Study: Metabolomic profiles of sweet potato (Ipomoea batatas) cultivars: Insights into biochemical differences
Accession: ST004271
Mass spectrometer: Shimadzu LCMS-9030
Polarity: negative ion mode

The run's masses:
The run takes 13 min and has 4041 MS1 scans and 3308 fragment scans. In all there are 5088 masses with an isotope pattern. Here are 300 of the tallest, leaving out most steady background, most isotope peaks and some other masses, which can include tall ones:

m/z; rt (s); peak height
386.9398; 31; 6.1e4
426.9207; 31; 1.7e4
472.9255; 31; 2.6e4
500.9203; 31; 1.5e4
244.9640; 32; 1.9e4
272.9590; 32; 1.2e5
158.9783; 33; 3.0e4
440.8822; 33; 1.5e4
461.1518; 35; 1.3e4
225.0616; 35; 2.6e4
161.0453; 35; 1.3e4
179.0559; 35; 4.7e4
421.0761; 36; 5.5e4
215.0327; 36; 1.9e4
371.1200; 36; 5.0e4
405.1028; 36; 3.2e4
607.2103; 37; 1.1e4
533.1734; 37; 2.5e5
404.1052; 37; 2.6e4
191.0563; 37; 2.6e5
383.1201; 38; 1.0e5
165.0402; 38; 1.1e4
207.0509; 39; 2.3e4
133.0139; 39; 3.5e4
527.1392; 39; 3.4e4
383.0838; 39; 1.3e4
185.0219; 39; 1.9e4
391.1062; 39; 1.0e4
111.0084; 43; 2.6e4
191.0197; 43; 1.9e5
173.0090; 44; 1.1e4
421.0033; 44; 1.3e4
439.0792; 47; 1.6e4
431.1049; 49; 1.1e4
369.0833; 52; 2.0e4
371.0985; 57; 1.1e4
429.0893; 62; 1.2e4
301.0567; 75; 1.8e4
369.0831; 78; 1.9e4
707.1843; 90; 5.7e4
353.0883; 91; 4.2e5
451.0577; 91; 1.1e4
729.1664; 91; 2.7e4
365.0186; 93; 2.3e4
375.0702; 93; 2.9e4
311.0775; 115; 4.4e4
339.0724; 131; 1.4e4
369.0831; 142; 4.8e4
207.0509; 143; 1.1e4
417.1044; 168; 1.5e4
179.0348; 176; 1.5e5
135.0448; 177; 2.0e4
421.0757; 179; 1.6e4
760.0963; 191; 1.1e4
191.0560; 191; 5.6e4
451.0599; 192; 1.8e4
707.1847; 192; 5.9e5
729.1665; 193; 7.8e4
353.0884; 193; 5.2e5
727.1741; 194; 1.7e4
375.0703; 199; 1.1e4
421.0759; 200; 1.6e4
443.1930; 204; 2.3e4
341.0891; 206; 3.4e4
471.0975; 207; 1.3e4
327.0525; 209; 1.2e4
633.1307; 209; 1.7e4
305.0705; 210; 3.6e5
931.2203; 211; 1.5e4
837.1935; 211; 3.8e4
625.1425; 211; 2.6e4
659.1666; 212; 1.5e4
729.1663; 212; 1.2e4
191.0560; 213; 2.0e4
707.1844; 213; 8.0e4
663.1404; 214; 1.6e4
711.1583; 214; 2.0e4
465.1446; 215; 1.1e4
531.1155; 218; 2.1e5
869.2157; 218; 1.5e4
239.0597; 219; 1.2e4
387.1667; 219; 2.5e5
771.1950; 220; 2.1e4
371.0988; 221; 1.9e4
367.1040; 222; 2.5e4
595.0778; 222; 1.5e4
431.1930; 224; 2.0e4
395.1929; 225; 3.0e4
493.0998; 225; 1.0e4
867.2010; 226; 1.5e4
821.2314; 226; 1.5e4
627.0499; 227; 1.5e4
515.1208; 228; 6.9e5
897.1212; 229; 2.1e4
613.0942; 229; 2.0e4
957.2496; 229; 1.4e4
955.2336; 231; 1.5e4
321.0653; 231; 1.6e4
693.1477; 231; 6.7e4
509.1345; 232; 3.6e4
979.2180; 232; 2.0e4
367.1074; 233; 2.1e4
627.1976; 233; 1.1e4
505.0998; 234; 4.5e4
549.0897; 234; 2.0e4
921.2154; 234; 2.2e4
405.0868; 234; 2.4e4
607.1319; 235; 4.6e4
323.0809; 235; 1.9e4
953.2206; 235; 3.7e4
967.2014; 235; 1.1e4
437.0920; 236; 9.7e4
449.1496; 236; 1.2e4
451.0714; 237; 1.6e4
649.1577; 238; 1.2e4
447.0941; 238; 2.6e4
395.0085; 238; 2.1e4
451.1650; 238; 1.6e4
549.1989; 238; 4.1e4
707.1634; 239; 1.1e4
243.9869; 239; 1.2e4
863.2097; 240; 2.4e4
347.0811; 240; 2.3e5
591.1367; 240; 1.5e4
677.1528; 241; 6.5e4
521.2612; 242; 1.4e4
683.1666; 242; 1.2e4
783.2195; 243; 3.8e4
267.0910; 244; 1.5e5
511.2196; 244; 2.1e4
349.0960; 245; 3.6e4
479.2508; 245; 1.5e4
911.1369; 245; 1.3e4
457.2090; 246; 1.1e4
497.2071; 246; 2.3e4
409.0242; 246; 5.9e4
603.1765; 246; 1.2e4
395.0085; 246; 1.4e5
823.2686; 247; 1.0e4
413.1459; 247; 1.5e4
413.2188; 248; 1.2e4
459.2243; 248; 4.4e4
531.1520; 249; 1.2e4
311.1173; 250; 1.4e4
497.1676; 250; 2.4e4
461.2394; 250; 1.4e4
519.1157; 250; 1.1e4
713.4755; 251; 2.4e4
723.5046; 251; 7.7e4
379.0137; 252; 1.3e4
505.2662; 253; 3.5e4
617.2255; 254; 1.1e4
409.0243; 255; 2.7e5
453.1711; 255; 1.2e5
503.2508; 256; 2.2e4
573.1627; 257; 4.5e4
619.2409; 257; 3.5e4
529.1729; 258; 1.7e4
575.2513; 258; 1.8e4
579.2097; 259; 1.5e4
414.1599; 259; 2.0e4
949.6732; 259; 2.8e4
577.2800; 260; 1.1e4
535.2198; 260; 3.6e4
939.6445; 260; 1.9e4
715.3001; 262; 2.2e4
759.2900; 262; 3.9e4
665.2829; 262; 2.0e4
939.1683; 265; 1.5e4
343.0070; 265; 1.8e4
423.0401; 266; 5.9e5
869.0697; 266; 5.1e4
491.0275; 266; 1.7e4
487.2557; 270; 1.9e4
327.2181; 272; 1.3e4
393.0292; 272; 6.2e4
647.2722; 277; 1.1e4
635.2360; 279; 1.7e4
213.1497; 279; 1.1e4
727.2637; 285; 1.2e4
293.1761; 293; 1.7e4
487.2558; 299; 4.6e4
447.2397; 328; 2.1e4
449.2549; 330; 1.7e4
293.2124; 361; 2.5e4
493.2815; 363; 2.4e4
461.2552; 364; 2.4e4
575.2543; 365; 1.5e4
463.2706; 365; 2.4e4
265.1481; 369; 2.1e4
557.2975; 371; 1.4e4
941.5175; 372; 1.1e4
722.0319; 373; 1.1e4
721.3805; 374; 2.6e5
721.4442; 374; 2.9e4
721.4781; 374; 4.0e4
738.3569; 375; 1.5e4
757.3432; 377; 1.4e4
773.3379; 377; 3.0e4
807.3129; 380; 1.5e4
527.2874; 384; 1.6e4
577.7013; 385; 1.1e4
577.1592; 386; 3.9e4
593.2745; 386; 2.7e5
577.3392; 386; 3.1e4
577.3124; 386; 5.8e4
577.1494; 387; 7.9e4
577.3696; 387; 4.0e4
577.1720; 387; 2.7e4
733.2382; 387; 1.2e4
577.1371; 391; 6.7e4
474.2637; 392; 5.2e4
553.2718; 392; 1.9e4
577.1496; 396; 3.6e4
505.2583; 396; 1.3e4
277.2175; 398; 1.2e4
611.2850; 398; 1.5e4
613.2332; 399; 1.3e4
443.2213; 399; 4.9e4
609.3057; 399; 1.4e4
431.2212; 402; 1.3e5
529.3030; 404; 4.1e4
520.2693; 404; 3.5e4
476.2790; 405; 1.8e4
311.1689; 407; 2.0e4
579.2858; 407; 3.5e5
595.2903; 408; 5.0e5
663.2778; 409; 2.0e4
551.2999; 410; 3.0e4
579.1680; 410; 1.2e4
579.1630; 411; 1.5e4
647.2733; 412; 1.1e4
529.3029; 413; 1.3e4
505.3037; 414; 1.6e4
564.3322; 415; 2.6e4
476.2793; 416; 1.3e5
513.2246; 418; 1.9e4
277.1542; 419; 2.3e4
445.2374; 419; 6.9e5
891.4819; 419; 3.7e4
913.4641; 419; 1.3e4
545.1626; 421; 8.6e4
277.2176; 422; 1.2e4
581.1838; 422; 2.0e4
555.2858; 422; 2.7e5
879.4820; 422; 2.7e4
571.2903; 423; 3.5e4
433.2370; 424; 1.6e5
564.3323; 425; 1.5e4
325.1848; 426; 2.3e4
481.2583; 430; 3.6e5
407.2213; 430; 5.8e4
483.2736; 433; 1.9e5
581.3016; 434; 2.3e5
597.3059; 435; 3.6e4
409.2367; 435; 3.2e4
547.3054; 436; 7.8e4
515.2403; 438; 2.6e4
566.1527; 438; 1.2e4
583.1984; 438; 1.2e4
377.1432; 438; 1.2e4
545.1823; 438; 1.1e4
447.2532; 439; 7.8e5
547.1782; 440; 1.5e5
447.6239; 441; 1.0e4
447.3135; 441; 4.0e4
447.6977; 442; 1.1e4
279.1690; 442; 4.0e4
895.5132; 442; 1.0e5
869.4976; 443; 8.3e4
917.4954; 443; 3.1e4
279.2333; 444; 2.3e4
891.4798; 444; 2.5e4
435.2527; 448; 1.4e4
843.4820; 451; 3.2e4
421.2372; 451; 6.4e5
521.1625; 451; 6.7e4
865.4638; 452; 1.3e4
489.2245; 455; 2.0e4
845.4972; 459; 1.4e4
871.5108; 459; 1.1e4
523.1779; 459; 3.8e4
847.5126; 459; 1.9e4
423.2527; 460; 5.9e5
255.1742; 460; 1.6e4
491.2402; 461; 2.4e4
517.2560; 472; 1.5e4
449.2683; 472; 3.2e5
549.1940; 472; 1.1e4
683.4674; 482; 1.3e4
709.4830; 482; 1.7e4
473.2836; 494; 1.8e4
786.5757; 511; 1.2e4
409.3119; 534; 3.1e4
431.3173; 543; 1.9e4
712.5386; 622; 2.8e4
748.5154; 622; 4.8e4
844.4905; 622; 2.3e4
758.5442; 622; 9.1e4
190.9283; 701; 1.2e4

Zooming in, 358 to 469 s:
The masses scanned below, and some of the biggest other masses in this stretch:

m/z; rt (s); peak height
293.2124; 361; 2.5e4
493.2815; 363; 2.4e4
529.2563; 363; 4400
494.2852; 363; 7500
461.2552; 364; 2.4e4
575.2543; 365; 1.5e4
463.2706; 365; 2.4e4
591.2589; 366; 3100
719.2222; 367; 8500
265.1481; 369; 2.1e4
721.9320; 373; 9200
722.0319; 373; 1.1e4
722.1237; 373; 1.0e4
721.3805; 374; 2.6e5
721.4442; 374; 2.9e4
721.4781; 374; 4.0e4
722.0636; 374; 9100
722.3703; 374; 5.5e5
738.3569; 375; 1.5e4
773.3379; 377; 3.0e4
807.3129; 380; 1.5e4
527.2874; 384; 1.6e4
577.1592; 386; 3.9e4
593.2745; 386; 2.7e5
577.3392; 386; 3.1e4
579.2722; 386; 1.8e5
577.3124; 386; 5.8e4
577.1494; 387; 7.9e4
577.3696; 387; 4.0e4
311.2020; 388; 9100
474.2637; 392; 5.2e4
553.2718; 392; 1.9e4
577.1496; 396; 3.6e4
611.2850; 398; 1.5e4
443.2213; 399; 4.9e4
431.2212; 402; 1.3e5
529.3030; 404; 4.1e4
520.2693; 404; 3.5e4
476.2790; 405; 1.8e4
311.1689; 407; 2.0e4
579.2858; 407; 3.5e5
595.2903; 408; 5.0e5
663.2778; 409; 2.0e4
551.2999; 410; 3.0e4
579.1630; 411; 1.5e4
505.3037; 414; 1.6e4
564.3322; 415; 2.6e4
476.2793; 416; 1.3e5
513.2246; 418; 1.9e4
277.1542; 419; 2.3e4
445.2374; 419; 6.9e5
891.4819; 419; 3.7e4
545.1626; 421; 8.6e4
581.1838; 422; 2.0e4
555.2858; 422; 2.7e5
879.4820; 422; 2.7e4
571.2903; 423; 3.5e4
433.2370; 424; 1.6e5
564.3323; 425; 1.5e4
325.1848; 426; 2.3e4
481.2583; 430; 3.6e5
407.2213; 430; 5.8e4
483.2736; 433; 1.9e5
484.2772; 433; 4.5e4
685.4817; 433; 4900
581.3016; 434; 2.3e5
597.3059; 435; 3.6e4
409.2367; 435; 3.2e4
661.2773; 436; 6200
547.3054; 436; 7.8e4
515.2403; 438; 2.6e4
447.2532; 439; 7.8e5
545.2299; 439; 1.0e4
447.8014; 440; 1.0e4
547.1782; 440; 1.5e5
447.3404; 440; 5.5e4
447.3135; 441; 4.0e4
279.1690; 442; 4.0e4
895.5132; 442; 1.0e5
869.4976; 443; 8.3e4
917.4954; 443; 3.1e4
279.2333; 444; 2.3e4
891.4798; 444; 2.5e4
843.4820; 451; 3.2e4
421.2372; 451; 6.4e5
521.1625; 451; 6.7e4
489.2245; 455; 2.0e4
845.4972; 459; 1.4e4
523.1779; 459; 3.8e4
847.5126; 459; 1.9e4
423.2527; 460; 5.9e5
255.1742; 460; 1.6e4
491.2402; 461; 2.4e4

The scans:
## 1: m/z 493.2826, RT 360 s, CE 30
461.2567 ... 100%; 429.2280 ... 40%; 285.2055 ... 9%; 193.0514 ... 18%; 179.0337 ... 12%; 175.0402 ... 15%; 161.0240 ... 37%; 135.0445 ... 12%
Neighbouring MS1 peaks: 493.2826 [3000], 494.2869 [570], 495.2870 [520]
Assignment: Ion C27H41O8-, likely [M-H]- of C27H42O8; structure open.
Annotated peaks: m/z 135.0445 C8H7O2- | m/z 161.0240 C9H5O3- | m/z 175.0402 C10H7O3- | m/z 193.0514 C10H9O4- | m/z 429.2280 C25H33O6-

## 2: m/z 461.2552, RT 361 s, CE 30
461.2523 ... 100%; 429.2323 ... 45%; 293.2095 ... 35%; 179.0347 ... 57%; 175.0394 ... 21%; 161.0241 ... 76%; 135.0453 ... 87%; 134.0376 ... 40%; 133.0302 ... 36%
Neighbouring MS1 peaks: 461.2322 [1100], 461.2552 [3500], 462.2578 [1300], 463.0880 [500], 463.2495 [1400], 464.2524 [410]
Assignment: Best ion formula, uncertain: C26H37O7-.
Annotated peaks: m/z 133.0302 C8H5O2- | m/z 134.0376 C8H6O2-• | m/z 135.0453 C8H7O2- | m/z 161.0241 C9H5O3- | m/z 175.0394 C10H7O3- | m/z 179.0347 C9H7O4- | m/z 461.2523 C26H37O7- precursor

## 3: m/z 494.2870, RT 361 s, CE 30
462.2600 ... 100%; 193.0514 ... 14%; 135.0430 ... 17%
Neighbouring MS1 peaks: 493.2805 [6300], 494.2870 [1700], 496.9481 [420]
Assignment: Best ion formula, uncertain: C27H41O8-. The selected precursor is its M+1 isotope peak.

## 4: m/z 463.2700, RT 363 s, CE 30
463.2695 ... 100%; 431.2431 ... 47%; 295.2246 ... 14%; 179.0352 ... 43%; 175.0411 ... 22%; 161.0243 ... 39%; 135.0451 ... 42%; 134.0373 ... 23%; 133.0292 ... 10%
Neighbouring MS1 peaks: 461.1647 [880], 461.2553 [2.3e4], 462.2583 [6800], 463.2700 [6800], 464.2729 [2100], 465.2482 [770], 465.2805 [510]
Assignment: Best ion formula, uncertain: C26H39O7-. This scan alone may not settle the call.
Annotated peaks: m/z 133.0292 C8H5O2- | m/z 134.0373 C8H6O2-• | m/z 135.0451 C8H7O2- | m/z 161.0243 C9H5O3- | m/z 179.0352 C9H7O4- | m/z 431.2431 C25H35O6- loss of CH4O | m/z 463.2695 C26H39O7- precursor

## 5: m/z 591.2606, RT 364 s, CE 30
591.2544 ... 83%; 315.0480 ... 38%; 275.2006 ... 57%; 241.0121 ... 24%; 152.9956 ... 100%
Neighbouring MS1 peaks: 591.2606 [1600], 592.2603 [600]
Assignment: A weak lead: LPI 18:4, C27H45O12P, [M-H]-.
Annotated peaks: m/z 152.9956 C3H6O5P- | m/z 241.0121 C6H10O8P- | m/z 275.2006 C18H27O2- | m/z 315.0480 C9H16O10P- | m/z 591.2544 C27H44O12P- precursor

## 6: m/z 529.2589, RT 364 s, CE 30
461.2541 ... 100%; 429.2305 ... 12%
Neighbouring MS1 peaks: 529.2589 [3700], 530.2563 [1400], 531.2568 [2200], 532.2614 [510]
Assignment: Elutes with scan 1, and the two masses fit one molecule, C27H42O8, as [M-H]- there and [M+Cl]- here. That would make the ion C27H42ClO8-.
Annotated peaks: m/z 461.2541 C26H37O7-

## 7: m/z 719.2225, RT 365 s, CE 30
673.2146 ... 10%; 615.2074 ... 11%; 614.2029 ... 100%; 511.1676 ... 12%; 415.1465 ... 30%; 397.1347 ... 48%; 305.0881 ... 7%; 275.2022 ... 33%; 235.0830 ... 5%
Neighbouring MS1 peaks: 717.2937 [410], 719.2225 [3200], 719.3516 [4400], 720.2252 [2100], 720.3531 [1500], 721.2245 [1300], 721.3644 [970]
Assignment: Formula candidates: C35H35N4O13- 0.17. The spectrum may be mixed.

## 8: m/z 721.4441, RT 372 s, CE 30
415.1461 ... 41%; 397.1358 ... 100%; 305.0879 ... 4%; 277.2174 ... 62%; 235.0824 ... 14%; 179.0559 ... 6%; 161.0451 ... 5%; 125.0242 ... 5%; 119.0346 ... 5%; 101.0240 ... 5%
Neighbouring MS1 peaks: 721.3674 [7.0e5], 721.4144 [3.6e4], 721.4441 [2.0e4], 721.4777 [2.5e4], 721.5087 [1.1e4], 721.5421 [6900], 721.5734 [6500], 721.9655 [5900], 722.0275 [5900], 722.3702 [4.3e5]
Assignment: Fragments with one fitting formula: 125.0242 C6H5O3-, 101.0240 C4H5O3-. The spectrum may be mixed.

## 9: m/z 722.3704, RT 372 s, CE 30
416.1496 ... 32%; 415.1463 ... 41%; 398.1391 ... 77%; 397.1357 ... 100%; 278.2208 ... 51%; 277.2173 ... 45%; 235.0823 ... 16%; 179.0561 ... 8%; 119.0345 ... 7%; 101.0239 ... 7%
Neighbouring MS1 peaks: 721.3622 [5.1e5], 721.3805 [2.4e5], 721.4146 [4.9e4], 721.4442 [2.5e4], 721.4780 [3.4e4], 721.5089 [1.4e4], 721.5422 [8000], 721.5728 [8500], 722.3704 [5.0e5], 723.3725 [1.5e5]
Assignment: Best ion formula, uncertain: C45H48N5O4-. This scan alone may not settle the call.
Annotated peaks: m/z 101.0239 C4H5O3- | m/z 119.0345 C4H7O4- | m/z 277.2173 C18H29O2- | m/z 398.1391 C25H20NO4- | m/z 416.1496 C23H20N4O4-•

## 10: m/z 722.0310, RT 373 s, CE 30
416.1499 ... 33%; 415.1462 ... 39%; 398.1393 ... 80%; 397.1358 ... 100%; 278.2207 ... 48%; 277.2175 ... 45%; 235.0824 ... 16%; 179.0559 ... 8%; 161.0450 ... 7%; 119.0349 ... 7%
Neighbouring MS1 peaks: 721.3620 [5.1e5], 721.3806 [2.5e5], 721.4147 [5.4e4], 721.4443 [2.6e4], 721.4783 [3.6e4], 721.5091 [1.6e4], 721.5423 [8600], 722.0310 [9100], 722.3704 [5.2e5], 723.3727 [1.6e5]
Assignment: Fragments with one fitting formula: 119.0349 C4H7O4-. The spectrum may be mixed.

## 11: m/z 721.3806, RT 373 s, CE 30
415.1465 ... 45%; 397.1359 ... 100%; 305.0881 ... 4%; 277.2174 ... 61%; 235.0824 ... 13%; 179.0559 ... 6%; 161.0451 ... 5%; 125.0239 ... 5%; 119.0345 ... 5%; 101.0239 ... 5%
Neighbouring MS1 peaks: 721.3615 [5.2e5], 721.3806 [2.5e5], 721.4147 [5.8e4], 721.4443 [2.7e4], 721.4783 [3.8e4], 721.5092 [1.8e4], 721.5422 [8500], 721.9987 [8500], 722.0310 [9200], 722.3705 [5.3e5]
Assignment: Formula candidates: C38H57O13- 0.48. Fragments with one fitting formula: 125.0239 C6H5O3-. The spectrum may be mixed.

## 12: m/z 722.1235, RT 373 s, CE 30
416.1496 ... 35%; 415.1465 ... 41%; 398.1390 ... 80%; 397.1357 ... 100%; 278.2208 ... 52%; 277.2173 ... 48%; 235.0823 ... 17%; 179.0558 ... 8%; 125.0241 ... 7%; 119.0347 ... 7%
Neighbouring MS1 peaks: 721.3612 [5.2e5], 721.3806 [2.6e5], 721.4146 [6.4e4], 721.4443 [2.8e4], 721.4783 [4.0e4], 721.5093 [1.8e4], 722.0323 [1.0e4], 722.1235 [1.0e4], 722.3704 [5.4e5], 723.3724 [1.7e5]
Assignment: Fragments with one fitting formula: 125.0241 C6H5O3-, 119.0347 C4H7O4-. The spectrum may be mixed.

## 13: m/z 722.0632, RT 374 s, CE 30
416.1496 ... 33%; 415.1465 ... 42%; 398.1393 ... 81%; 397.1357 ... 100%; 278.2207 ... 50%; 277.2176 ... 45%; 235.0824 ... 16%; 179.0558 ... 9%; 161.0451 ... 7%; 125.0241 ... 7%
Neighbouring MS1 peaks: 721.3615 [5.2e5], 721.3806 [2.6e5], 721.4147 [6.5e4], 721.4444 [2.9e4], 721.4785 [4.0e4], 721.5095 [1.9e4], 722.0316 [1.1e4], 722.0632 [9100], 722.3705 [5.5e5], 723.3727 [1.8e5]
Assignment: Fragments with one fitting formula: 125.0241 C6H5O3-. The spectrum may be mixed.

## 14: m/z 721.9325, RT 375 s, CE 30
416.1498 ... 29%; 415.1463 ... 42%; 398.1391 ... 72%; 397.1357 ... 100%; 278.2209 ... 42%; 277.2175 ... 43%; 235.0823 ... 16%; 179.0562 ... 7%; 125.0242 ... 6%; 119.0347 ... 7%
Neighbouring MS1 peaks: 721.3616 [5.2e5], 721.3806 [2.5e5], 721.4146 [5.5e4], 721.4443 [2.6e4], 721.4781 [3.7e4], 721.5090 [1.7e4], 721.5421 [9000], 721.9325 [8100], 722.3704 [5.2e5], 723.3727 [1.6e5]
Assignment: Likely multiply charged ion. Another ion of the same compound would help confirm this. The spectrum may be mixed.

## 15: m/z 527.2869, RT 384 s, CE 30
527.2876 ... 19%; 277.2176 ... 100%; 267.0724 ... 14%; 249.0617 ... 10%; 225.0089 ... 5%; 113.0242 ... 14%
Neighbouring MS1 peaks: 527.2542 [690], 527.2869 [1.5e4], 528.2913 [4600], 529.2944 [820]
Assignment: Ion C27H43O10-, likely [M-H]- of C27H44O10; structure open.
Possible structures for C27H44O10 [M-H]- (probability): 0.13 CCC=CCC=CCC=CCCCCCCCC(=O)OCC(O)COC1OC(C(=O)O)C(O)C(O)C1O (in silico) | 0.87 something else
Annotated peaks: m/z 113.0242 C5H5O3- | m/z 249.0617 C9H13O8- | m/z 267.0724 C9H15O9- | m/z 277.2176 C18H29O2- | m/z 527.2876 C27H43O10- precursor

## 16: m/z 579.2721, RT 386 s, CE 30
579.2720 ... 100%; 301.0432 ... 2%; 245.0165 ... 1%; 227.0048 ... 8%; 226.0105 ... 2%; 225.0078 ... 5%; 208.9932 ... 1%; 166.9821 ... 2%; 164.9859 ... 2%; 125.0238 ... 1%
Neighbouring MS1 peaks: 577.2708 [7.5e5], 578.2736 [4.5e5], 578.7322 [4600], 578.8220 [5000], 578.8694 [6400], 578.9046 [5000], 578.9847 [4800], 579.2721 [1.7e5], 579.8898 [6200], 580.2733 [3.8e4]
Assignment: Formula candidates: C24H45N4O8P2- 0.45.

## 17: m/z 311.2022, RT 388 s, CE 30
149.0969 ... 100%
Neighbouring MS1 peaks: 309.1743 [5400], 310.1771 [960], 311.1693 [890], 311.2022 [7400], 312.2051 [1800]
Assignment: Ion C21H27O2-, likely [M-H]- of C21H28O2; structure open. Likely class: Benzene and substituted derivatives.
Possible structures for C21H28O2 [M-H]- (probability): 0.07 4-tert-butyl-2-[(5-tert-butyl-2-hydroxyphenyl)methyl]phenol, CC(C)(C)c1ccc(O)c(Cc2cc(C(C)(C)C)ccc2O)c1 | 0.07 Cc1ccc(C(C)C)c(O)c1Cc1c(C)ccc(C(C)C)c1O | 0.05 2-tert-butyl-6-[(3-tert-butyl-2-hydroxyphenyl)methyl]phenol, CC(C)(C)c1cccc(Cc2cccc(C(C)(C)C)c2O)c1O | 0.04 4-butan-2-yl-2-[(5-butan-2-yl-2-hydroxyphenyl)methyl]phenol, CCC(C)c1ccc(O)c(Cc2cc(C(C)CC)ccc2O)c1 | 0.03 Cc1cc(Cc2cc(C)c(C(C)C)cc2O)c(O)cc1C(C)C | 0.74 something else
Annotated peaks: m/z 149.0969 C10H13O-

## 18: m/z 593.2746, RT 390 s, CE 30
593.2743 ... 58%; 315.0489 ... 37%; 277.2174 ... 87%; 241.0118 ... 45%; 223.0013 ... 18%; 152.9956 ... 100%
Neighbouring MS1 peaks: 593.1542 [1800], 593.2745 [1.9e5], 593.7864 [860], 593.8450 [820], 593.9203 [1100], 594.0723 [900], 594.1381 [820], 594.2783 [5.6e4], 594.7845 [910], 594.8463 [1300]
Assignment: Lipid: LPI 18:3 (C27H47O12P, [M-H]-).
Annotated peaks: m/z 152.9956 C3H6O5P- | m/z 223.0013 C6H8O7P- | m/z 241.0118 C6H10O8P- | m/z 277.2174 C18H29O2- | m/z 315.0489 C9H16O10P- | m/z 593.2743 C27H46O12P- precursor

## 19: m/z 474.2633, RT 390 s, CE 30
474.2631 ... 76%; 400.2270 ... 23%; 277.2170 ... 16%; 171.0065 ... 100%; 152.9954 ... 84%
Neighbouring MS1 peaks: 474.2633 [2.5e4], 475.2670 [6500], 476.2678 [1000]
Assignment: lysophosphatidylethanolamine; LPE 18:3; C23H42NO7P; [M-H]-. The chain is known only by its carbons and double bonds.
Annotated peaks: m/z 152.9954 C3H6O5P- | m/z 171.0065 C3H8O6P- | m/z 277.2170 C18H29O2- | m/z 474.2631 C23H41NO7P- precursor

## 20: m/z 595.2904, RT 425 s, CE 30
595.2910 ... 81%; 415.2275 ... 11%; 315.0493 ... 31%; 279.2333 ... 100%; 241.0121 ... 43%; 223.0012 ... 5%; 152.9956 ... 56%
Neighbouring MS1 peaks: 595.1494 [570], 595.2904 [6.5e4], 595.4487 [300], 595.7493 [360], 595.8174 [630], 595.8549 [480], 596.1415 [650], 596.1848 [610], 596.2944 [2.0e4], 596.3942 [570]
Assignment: Lipid: LPI 18:2 (C27H49O12P, [M-H]-).
Annotated peaks: m/z 152.9956 C3H6O5P- | m/z 223.0012 C6H8O7P- | m/z 241.0121 C6H10O8P- | m/z 279.2333 C18H31O2- | m/z 315.0493 C9H16O10P- | m/z 595.2910 C27H48O12P- precursor

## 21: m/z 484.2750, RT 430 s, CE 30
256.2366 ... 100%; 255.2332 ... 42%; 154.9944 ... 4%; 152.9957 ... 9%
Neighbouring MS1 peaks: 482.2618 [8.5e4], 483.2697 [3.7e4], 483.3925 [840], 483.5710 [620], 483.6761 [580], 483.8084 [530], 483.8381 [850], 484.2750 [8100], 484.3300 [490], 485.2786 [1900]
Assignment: Ion formula C22H44O9P-; adduct and structure open. The selected precursor is its M+1 isotope peak.

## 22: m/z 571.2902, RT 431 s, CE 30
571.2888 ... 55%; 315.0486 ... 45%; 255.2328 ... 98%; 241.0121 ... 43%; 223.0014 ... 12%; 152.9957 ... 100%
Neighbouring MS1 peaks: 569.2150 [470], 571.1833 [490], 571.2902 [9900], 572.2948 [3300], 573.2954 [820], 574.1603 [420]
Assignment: Lipid: LPI 16:0 (C25H49O12P, [M-H]-).
Annotated peaks: m/z 152.9957 C3H6O5P- | m/z 223.0014 C6H8O7P- | m/z 241.0121 C6H10O8P- | m/z 255.2328 C16H31O2- | m/z 315.0486 C9H16O10P- | m/z 571.2888 C25H48O12P- precursor

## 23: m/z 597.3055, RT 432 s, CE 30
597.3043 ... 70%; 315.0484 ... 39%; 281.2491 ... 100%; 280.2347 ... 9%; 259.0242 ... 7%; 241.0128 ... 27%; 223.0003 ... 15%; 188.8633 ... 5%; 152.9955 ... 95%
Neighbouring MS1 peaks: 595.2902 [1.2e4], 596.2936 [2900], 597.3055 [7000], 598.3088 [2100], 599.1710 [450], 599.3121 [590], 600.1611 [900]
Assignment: LPI 18:1, C27H51O12P, [M-H]-; lysophosphatidylinositol by its class-specific fragments. The chain is known only by its carbons and double bonds.
Annotated peaks: m/z 152.9955 C3H6O5P- | m/z 223.0003 C6H8O7P- | m/z 259.0242 C13H7O6- | m/z 281.2491 C18H33O2- | m/z 315.0484 C9H16O10P- | m/z 597.3043 C27H50O12P- precursor

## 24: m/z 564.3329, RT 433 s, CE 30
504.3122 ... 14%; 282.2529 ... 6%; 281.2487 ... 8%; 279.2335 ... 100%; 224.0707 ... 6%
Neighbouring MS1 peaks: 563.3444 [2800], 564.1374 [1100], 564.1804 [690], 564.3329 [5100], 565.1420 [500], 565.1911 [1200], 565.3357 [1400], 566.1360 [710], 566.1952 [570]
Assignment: LPC 18:2, C26H50NO7P, [M+HCOO]-; lysophosphatidylcholine by its class-specific fragments.
Annotated peaks: m/z 224.0707 C14H10NO2- | m/z 279.2335 C18H31O2- | m/z 281.2487 C18H33O2-

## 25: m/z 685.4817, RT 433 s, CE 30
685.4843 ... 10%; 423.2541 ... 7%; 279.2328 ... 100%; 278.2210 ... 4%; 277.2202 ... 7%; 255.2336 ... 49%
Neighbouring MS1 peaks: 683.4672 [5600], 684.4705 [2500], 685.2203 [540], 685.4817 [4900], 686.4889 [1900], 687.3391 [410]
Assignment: [M-H]- of C38H71O8P: CCCCCC=CCC=CCCCCCCCC(=O)OC(COC(=O)CCCCCCCCCCCCCCC)COP(=O)(O)OC, or an isomer much like it. Likely class: Glycerophospholipids.
Possible structures for C38H71O8P [M-H]- (probability): 0.16 CCCCCC=CCC=CCCCCCCCC(=O)OC(COC(=O)CCCCCCCCCCCCCCC)COP(=O)(O)OC | 0.05 CCCCCCCC=CCCCCCCCC(=O)OCC(COP(=O)(O)OC)OC(=O)CCCCCCCC=CCCCCCCC | 0.04 CCCCCCC=CCC=CCCCCCCCC(=O)OC(COC(=O)CCCCCCCCCCCCCC)COP(=O)(O)OC | 0.03 CCCCCC=CCC=CCCCCCCCC(=O)OCC(COP(=O)(O)OC)OC(=O)CCCCCCCCCCCCCCC (in silico) | 0.72 something else
Annotated peaks: m/z 255.2336 C16H31O2- | m/z 279.2328 C18H31O2- | m/z 685.4843 C38H70O8P- precursor

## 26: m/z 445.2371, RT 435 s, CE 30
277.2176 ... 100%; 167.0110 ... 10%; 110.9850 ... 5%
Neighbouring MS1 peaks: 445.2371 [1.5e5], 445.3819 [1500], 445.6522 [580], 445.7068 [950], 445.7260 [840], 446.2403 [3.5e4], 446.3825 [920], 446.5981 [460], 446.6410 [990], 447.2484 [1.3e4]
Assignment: Ion C22H38O7P-, likely [M-H]- of C22H39O7P; structure open. Likely class: Glycerophospholipids.
Possible structures for C22H39O7P [M-H]- (probability): 0.13 CCC=CCC=CCC=CCCCCCCCC(=O)OCC(O)COP(=O)(O)OC (in silico) | 0.04 CCC=CCC=CCC=CCCCCCCCC(=O)OC(CO)COP(=O)(O)OC (in silico) | 0.83 something else
Annotated peaks: m/z 110.9850 CH4O4P- | m/z 167.0110 C4H8O5P- | m/z 277.2176 C18H29O2-

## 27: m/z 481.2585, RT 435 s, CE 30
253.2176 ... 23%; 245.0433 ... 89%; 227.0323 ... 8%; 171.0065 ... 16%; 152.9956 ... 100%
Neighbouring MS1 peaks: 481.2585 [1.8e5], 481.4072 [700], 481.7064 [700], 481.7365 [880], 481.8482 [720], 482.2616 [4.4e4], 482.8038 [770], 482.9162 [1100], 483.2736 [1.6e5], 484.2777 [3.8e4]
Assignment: Lipid: LPG 16:1 (C22H43O9P, [M-H]-).
Annotated peaks: m/z 152.9956 C3H6O5P- | m/z 171.0065 C3H8O6P- | m/z 227.0323 C6H12O7P- | m/z 245.0433 C6H14O8P- | m/z 253.2176 C16H29O2-

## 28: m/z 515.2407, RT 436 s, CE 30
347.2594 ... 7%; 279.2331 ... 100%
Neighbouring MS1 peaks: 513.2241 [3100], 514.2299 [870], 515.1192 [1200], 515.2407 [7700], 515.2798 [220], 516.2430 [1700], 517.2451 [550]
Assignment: Ion C23H41NaO9P-, likely [M-H+HCOONa]- of C22H41O7P; structure open. Likely class: Glycerophospholipids. Another ion of the same compound would help confirm this.
Annotated peaks: m/z 279.2331 C18H31O2- | m/z 347.2594 C22H35O3-

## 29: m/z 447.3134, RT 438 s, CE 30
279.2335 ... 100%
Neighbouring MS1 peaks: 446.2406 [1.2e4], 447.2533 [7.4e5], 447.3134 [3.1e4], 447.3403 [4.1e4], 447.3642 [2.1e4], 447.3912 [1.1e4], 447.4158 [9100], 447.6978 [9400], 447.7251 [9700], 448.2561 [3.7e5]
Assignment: Formula candidates: C27H43O5- 0.41. The spectrum may be mixed.

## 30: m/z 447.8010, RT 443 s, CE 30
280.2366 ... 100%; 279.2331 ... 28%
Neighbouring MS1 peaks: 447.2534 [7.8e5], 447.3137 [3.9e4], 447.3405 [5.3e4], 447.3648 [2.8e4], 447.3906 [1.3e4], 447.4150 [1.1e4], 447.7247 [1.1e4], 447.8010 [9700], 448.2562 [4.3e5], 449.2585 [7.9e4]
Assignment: Likely multiply charged ion. Another ion of the same compound would help confirm this. The spectrum may be mixed.

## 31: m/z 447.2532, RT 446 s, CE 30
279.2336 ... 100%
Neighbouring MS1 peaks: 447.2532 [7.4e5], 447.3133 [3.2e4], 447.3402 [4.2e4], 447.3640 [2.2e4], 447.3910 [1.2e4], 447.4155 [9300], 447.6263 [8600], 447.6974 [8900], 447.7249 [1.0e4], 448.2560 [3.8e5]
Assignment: Comes out with scan 28, and together they fit one molecule, C22H41O7P, as [M-H+HCOONa]- there and [M-H]- here. Tentatively CCCCCC=CCC=CCCCCCCCC(=O)OCC(O)COP(=O)(O)OC or a related isomer (C22H41O7P, [M-H]-). Likely class: Glycerophospholipids.
Annotated peaks: m/z 279.2336 C18H31O2-

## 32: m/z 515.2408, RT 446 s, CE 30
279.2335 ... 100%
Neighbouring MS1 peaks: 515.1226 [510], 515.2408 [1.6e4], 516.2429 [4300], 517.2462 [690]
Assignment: Comes out with scan 31, and the two masses fit one molecule, C22H41O7P, as [M-H]- there and [M-H+HCOONa]- here. Tentatively CCCCCC=CCC=CCCCCCCCC(=O)OCC(O)COP(=O)(O)OC or a related isomer (C22H41O7P, [M-H+HCOONa]-). Likely class: Glycerophospholipids. Another ion of the same compound would help confirm this.
Annotated peaks: m/z 279.2335 C18H31O2-

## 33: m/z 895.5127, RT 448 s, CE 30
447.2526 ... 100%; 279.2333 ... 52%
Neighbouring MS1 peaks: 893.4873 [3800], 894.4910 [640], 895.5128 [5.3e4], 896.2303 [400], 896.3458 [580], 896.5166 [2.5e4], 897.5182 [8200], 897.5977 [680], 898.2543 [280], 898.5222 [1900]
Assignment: Appears at about the same time as scan 31, and together they fit one molecule, C22H41O7P, as [M-H]- there and [2M-H]- here. So this ion is probably C44H81O14P2-.
Annotated peaks: m/z 279.2333 C18H31O2-

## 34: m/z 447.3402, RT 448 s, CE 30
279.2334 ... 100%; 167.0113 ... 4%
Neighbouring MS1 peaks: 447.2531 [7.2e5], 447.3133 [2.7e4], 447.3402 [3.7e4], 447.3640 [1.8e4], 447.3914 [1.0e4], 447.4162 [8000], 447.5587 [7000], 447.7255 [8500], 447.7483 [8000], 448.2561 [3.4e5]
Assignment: Formula candidates: C28H48O2P- 0.10. The spectrum may be mixed.

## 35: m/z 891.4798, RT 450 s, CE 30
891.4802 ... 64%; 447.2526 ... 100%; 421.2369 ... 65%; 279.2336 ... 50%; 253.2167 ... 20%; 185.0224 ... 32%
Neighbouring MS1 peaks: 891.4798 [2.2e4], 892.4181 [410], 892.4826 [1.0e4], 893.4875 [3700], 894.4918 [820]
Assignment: Best ion formula, uncertain: C44H77O14P2-. Another ion of the same compound would help confirm this.
Annotated peaks: m/z 185.0224 C4H10O6P- | m/z 253.2167 C16H29O2- | m/z 279.2336 C18H31O2- | m/z 891.4802 C44H77O14P2- precursor

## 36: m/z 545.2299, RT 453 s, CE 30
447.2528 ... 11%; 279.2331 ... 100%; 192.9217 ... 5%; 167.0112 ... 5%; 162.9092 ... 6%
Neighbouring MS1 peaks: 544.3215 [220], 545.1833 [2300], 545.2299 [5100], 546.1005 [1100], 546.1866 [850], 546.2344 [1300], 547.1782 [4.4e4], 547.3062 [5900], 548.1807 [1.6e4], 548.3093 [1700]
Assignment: Formula C22H44O11P2 ([M-H]-), rings plus double bonds: 2. No structure assigned.
Annotated peaks: m/z 167.0112 C4H8O5P- | m/z 279.2331 C18H31O2- | m/z 447.2528 C22H40O7P- loss of H3PO4

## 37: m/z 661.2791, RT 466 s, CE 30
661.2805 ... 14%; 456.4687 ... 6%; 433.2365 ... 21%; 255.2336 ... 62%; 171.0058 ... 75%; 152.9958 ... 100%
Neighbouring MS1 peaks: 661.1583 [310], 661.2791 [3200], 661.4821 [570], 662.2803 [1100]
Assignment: Formula candidates: C34H46O11P- 0.80. The first would be C34H47O11P as [M-H]-. Assuming C34H46O11P-: assigned product ions: 255.2336 C16H31O2-, 171.0058 C3H8O6P-, 152.9958 C3H6O5P-.

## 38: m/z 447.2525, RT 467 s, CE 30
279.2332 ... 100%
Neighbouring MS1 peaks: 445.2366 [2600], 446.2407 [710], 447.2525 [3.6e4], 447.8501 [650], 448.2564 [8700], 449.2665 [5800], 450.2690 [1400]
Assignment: This mass peaks at the same time as that of scan 28, and the two masses fit one molecule, C22H41O7P, as [M-H+HCOONa]- there and [M-H]- here. The ion is then C22H40O7P-.
Annotated peaks: m/z 279.2332 C18H31O2-

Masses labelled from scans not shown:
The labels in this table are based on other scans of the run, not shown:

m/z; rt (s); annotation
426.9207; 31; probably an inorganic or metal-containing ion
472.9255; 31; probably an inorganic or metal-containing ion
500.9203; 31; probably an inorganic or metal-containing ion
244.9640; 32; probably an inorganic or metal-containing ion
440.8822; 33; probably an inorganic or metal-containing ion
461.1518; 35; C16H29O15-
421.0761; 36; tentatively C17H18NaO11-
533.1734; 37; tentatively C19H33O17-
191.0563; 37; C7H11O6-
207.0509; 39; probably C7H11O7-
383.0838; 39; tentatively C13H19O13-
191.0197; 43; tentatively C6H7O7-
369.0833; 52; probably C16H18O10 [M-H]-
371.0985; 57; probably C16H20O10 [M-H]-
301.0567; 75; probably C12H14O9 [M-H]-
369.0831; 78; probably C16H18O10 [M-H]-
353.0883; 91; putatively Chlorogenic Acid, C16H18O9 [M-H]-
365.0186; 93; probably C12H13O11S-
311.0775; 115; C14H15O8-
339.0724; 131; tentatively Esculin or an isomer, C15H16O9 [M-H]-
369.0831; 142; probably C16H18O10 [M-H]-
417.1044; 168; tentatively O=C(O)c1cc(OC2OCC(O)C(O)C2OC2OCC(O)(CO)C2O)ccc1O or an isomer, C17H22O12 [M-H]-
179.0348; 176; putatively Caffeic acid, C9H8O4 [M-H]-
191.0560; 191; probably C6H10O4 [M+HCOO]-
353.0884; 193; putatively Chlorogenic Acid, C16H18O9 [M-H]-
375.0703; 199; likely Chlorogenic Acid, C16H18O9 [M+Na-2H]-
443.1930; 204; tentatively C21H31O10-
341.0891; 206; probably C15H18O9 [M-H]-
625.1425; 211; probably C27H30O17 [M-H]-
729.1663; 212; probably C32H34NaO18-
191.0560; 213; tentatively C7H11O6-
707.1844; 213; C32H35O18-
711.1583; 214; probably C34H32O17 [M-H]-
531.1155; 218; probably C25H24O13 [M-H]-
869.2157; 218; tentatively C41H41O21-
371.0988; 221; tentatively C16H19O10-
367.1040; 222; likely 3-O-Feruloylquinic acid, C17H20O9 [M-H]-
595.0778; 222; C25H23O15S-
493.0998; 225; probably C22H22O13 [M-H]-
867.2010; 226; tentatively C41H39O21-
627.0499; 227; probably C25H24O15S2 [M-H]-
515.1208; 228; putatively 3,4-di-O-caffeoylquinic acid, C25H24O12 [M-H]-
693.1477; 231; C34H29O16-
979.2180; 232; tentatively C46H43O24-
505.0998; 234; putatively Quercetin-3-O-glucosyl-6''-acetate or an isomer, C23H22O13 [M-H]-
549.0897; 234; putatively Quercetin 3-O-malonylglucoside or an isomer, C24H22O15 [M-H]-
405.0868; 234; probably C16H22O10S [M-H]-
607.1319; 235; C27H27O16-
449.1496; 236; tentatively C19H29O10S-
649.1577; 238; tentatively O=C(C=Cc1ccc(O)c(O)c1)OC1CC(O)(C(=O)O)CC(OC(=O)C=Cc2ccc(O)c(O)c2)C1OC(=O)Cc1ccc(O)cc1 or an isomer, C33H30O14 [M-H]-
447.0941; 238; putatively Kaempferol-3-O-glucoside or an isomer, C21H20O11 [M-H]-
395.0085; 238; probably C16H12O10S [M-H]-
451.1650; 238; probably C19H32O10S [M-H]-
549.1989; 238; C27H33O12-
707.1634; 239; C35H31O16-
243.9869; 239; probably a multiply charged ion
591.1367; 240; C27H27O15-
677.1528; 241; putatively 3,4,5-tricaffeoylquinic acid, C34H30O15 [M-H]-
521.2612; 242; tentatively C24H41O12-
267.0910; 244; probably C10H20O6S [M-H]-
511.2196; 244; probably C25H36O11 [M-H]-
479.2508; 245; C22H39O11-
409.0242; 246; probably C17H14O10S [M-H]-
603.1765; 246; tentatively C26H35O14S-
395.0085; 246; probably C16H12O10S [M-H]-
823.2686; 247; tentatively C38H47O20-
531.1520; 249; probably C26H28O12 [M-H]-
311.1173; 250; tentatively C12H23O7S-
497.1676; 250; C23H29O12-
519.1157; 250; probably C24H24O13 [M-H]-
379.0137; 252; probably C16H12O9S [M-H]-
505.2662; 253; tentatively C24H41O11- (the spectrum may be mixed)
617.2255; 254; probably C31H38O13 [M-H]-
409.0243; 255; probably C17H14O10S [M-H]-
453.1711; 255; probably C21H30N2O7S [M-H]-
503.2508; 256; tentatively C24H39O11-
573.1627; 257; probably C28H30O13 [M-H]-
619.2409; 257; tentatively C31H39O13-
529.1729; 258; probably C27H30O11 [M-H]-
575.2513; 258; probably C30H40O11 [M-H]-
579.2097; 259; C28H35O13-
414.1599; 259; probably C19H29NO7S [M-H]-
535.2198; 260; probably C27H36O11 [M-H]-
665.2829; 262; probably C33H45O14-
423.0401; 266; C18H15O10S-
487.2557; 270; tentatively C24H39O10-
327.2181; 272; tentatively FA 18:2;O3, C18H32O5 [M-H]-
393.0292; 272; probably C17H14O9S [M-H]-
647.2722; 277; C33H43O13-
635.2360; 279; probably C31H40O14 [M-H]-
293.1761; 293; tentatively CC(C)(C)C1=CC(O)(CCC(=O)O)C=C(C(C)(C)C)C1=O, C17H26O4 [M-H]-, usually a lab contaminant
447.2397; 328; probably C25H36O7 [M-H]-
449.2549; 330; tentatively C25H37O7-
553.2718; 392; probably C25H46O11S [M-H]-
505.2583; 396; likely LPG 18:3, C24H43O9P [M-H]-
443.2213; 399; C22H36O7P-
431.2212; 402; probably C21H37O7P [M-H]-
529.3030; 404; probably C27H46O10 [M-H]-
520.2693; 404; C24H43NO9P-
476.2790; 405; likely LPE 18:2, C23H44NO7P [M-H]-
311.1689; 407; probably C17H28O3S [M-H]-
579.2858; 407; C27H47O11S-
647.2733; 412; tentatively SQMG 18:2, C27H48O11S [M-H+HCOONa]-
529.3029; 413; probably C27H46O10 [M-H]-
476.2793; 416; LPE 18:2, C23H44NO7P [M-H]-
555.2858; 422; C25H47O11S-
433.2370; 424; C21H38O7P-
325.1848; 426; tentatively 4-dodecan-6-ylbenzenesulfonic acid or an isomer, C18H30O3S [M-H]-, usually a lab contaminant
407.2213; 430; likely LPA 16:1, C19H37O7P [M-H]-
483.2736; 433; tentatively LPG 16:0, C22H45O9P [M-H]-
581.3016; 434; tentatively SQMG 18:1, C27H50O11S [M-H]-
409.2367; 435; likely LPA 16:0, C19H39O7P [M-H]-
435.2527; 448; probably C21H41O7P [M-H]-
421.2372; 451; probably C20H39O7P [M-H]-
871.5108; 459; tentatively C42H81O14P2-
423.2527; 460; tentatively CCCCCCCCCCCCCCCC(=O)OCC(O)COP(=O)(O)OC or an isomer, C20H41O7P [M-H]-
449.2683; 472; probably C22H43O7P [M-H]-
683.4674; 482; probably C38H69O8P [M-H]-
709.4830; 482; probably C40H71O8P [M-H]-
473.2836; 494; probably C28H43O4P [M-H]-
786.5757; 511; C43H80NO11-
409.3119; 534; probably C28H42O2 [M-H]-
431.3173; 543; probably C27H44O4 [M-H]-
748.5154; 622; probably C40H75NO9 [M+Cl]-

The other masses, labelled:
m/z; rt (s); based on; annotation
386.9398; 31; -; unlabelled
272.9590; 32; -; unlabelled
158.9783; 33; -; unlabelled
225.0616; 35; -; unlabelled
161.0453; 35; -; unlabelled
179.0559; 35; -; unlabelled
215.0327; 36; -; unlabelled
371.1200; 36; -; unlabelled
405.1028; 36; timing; probably [2M+Na-2H]- of the molecule that gives 191.0563 (C7H12O6)
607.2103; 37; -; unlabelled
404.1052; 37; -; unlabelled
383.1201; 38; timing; probably [2M-H]- of the molecule that gives 191.0563 (C7H12O6)
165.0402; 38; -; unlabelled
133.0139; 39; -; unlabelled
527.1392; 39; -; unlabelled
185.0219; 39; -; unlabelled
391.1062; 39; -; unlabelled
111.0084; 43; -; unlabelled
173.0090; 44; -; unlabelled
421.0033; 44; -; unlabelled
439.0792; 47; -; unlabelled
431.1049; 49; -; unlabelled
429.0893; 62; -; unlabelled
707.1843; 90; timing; probably [2M-H]- of the molecule that gives 353.0883 (putatively Chlorogenic Acid)
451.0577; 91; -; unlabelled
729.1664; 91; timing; probably [2M+Na-2H]- of the molecule that gives 353.0883 (putatively Chlorogenic Acid)
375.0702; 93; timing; probably [M+Na-2H]- of the molecule that gives 353.0883 (putatively Chlorogenic Acid)
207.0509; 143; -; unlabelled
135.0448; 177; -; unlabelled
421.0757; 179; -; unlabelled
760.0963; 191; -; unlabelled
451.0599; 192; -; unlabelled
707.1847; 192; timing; probably [2M-H]- of the molecule that gives 353.0884 (putatively Chlorogenic Acid)
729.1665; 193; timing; probably [2M+Na-2H]- of the molecule that gives 353.0884 (putatively Chlorogenic Acid)
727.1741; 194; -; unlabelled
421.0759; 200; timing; probably [M-H+HCOONa]- of the molecule that gives 375.0703 (likely Chlorogenic Acid)
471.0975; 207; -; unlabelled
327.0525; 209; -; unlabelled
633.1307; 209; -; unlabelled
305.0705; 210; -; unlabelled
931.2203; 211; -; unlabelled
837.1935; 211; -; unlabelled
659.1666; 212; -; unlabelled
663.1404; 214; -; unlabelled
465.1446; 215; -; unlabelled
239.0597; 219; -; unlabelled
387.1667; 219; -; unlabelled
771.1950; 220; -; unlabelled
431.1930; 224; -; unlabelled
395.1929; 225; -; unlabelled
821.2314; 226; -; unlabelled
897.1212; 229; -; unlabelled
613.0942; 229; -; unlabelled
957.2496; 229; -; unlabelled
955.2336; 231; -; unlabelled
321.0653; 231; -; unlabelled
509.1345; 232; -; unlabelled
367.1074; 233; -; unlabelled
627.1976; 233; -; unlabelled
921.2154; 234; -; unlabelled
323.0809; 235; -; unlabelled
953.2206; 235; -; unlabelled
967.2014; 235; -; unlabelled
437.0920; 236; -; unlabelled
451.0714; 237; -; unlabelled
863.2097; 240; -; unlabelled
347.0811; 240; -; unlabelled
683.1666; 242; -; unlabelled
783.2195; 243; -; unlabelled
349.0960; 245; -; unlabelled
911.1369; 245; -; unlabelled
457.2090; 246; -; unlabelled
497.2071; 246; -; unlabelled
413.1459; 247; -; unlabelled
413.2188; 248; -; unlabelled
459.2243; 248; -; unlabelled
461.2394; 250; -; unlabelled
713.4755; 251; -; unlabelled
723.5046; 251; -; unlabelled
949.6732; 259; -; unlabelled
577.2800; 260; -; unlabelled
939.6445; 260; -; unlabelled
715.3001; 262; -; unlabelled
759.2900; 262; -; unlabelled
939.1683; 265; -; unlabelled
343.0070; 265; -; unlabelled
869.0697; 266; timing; probably [2M+Na-2H]- of the molecule that gives 423.0401 (C18H16O10S)
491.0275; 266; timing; probably [M-H+HCOONa]- of the molecule that gives 423.0401 (C18H16O10S)
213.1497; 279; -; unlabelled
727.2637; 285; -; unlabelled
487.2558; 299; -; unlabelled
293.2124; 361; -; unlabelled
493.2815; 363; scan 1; probably C27H42O8 [M-H]-
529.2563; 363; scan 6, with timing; probably [M+Cl]- of the molecule that gives 493.2815 (C27H42O8)
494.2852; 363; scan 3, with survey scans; probably an isotope peak of 493.2815
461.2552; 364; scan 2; tentatively C26H37O7-
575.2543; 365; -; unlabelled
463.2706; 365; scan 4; tentatively C26H39O7-
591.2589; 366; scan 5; tentatively LPI 18:4, C27H45O12P [M-H]-
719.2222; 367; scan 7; unlabelled
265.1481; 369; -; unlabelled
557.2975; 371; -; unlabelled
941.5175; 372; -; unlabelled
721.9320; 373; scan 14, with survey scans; probably an isotope peak of 721.6077
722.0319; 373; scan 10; unlabelled
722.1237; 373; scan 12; unlabelled
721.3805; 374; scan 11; unlabelled
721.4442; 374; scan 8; unlabelled
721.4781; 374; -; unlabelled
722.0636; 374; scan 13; unlabelled
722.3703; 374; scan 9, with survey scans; probably an isotope peak of 721.3659, and not the ion that its scan alone suggests
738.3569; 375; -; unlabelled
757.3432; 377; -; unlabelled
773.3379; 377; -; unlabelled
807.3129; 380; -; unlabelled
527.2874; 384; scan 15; probably C27H44O10 [M-H]-
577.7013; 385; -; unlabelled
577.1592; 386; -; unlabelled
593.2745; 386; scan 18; LPI 18:3, C27H47O12P [M-H]-
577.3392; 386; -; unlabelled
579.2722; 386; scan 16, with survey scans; probably an isotope peak of 577.2706
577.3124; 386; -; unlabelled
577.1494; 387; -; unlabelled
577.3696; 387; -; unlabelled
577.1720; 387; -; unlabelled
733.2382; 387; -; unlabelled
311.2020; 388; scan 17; probably C21H28O2 [M-H]-
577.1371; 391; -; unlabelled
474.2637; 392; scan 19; LPE 18:3, C23H42NO7P [M-H]-
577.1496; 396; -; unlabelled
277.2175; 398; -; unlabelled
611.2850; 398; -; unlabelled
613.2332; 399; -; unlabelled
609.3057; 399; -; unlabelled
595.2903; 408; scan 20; LPI 18:2, C27H49O12P [M-H]-
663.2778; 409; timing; probably [M-H+HCOONa]- of the molecule that gives 595.2903 (LPI 18:2)
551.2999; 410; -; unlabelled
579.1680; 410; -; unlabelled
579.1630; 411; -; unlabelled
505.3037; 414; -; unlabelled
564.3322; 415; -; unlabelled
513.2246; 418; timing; probably [M-H+HCOONa]- of the molecule that gives 445.2374 (C22H39O7P)
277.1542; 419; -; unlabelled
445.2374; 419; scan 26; probably C22H39O7P [M-H]-
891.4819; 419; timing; probably [2M-H]- of the molecule that gives 445.2374 (C22H39O7P)
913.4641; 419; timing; probably [2M+Na-2H]- of the molecule that gives 445.2374 (C22H39O7P)
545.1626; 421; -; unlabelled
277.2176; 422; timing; probably an in-source fragment of the molecule that gives 445.2374 (C22H39O7P)
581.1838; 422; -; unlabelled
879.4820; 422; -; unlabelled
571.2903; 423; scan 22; LPI 16:0, C25H49O12P [M-H]-
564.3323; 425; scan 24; LPC 18:2, C26H50NO7P [M+HCOO]-
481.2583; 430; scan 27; LPG 16:1, C22H43O9P [M-H]-
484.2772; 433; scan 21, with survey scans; probably an isotope peak of 483.2736
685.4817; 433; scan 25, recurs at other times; CCCCCC=CCC=CCCCCCCCC(=O)OC(COC(=O)CCCCCCCCCCCCCCC)COP(=O)(O)OC or an isomer, C38H71O8P [M-H]- (perhaps background, or a peak's tail)
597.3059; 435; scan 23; LPI 18:1, C27H51O12P [M-H]-
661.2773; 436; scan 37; unlabelled
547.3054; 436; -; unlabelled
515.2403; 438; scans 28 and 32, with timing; probably [M-H+HCOONa]- of the molecule that gives 447.2532 (tentatively CCCCCC=CCC=CCCCCCCCC(=O)OCC(O)COP(=O)(O)OC or an isomer)
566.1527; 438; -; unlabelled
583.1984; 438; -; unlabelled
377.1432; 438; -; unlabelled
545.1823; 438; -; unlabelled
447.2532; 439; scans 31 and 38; tentatively CCCCCC=CCC=CCCCCCCCC(=O)OCC(O)COP(=O)(O)OC or an isomer, C22H41O7P [M-H]-
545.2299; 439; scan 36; probably C22H44O11P2 [M-H]-
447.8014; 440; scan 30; probably a multiply charged ion
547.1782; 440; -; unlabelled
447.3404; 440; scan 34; unlabelled
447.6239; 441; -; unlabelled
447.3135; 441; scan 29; unlabelled
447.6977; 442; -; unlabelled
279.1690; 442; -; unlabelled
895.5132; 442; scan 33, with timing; probably [2M-H]- of the molecule that gives 447.2532 (tentatively CCCCCC=CCC=CCCCCCCCC(=O)OCC(O)COP(=O)(O)OC or an isomer)
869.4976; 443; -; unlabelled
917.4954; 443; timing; probably [2M+Na-2H]- of the molecule that gives 447.2532 (tentatively CCCCCC=CCC=CCCCCCCCC(=O)OCC(O)COP(=O)(O)OC or an isomer)
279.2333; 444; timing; probably an in-source fragment of the molecule that gives 447.2532 (tentatively CCCCCC=CCC=CCCCCCCCC(=O)OCC(O)COP(=O)(O)OC or an isomer)
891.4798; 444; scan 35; tentatively C44H77O14P2-
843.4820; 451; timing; probably [2M-H]- of the molecule that gives 421.2372 (C20H39O7P)
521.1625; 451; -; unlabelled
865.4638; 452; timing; probably [2M+Na-2H]- of the molecule that gives 421.2372 (C20H39O7P)
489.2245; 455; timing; probably [M-H+HCOONa]- of the molecule that gives 421.2372 (C20H39O7P)
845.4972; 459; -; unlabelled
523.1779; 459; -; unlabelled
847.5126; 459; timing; probably [2M-H]- of the molecule that gives 423.2527 (tentatively CCCCCCCCCCCCCCCC(=O)OCC(O)COP(=O)(O)OC or an isomer)
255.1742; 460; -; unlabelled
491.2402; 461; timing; probably [M-H+HCOONa]- of the molecule that gives 423.2527 (tentatively CCCCCCCCCCCCCCCC(=O)OCC(O)COP(=O)(O)OC or an isomer)
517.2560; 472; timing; probably [M-H+HCOONa]- of the molecule that gives 449.2683 (C22H43O7P)
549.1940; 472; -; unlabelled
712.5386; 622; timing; probably [M-H]- of the molecule that gives 748.5154 (C40H75NO9)
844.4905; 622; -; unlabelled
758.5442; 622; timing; probably [M+HCOO]- of the molecule that gives 748.5154 (C40H75NO9)
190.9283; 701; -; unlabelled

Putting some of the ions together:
- At 37 s, 3 masses probably come from one molecule, C7H12O6: 191.0563 [M-H]-, 383.1201 [2M-H]- and 405.1028 [2M+Na-2H]-.
- At 91 s, 4 masses probably come from one molecule, putatively Chlorogenic Acid (C16H18O9): 353.0883 [M-H]-, 375.0702 [M+Na-2H]-, 707.1843 [2M-H]- and 729.1664 [2M+Na-2H]-.
- At 193 s, 3 masses probably come from one molecule, putatively Chlorogenic Acid (C16H18O9): 353.0884 [M-H]-, 707.1847 [2M-H]- and 729.1665 [2M+Na-2H]-.
- At 199 s, 2 masses probably come from one molecule, likely Chlorogenic Acid (C16H18O9): 375.0703 [M+Na-2H]- and 421.0759 [M-H+HCOONa]-.
- At 266 s, 3 masses probably come from one molecule, C18H16O10S: 423.0401 [M-H]-, 491.0275 [M-H+HCOONa]- and 869.0697 [2M+Na-2H]-.
- At 363 s, 2 masses probably come from one molecule, C27H42O8: 493.2815 [M-H]- and 529.2563 [M+Cl]-.
- At 408 s, 2 masses probably come from one molecule, LPI 18:2 (C27H49O12P): 595.2903 [M-H]- and 663.2778 [M-H+HCOONa]-.
- At 419 s, 5 masses probably come from one molecule, C22H39O7P: 445.2374 [M-H]-, 513.2246 [M-H+HCOONa]-, 891.4819 [2M-H]-, 913.4641 [2M+Na-2H]- and 277.2176 fragment.
- At 439 s, 5 masses probably come from one molecule, tentatively CCCCCC=CCC=CCCCCCCCC(=O)OCC(O)COP(=O)(O)OC or an isomer (C22H41O7P): 447.2532 [M-H]-, 515.2403 [M-H+HCOONa]-, 895.5132 [2M-H]-, 917.4954 [2M+Na-2H]- and 279.2333 fragment.
- At 451 s, 4 masses probably come from one molecule, C20H39O7P: 421.2372 [M-H]-, 489.2245 [M-H+HCOONa]-, 843.4820 [2M-H]- and 865.4638 [2M+Na-2H]-.
- At 460 s, 3 masses probably come from one molecule, tentatively CCCCCCCCCCCCCCCC(=O)OCC(O)COP(=O)(O)OC or an isomer (C20H41O7P): 423.2527 [M-H]-, 491.2402 [M-H+HCOONa]- and 847.5126 [2M-H]-.
- At 472 s, 2 masses probably come from one molecule, C22H43O7P: 449.2683 [M-H]- and 517.2560 [M-H+HCOONa]-.
- At 622 s, 3 masses probably come from one molecule, C40H75NO9: 748.5154 [M+Cl]-, 712.5386 [M-H]- and 758.5442 [M+HCOO]-.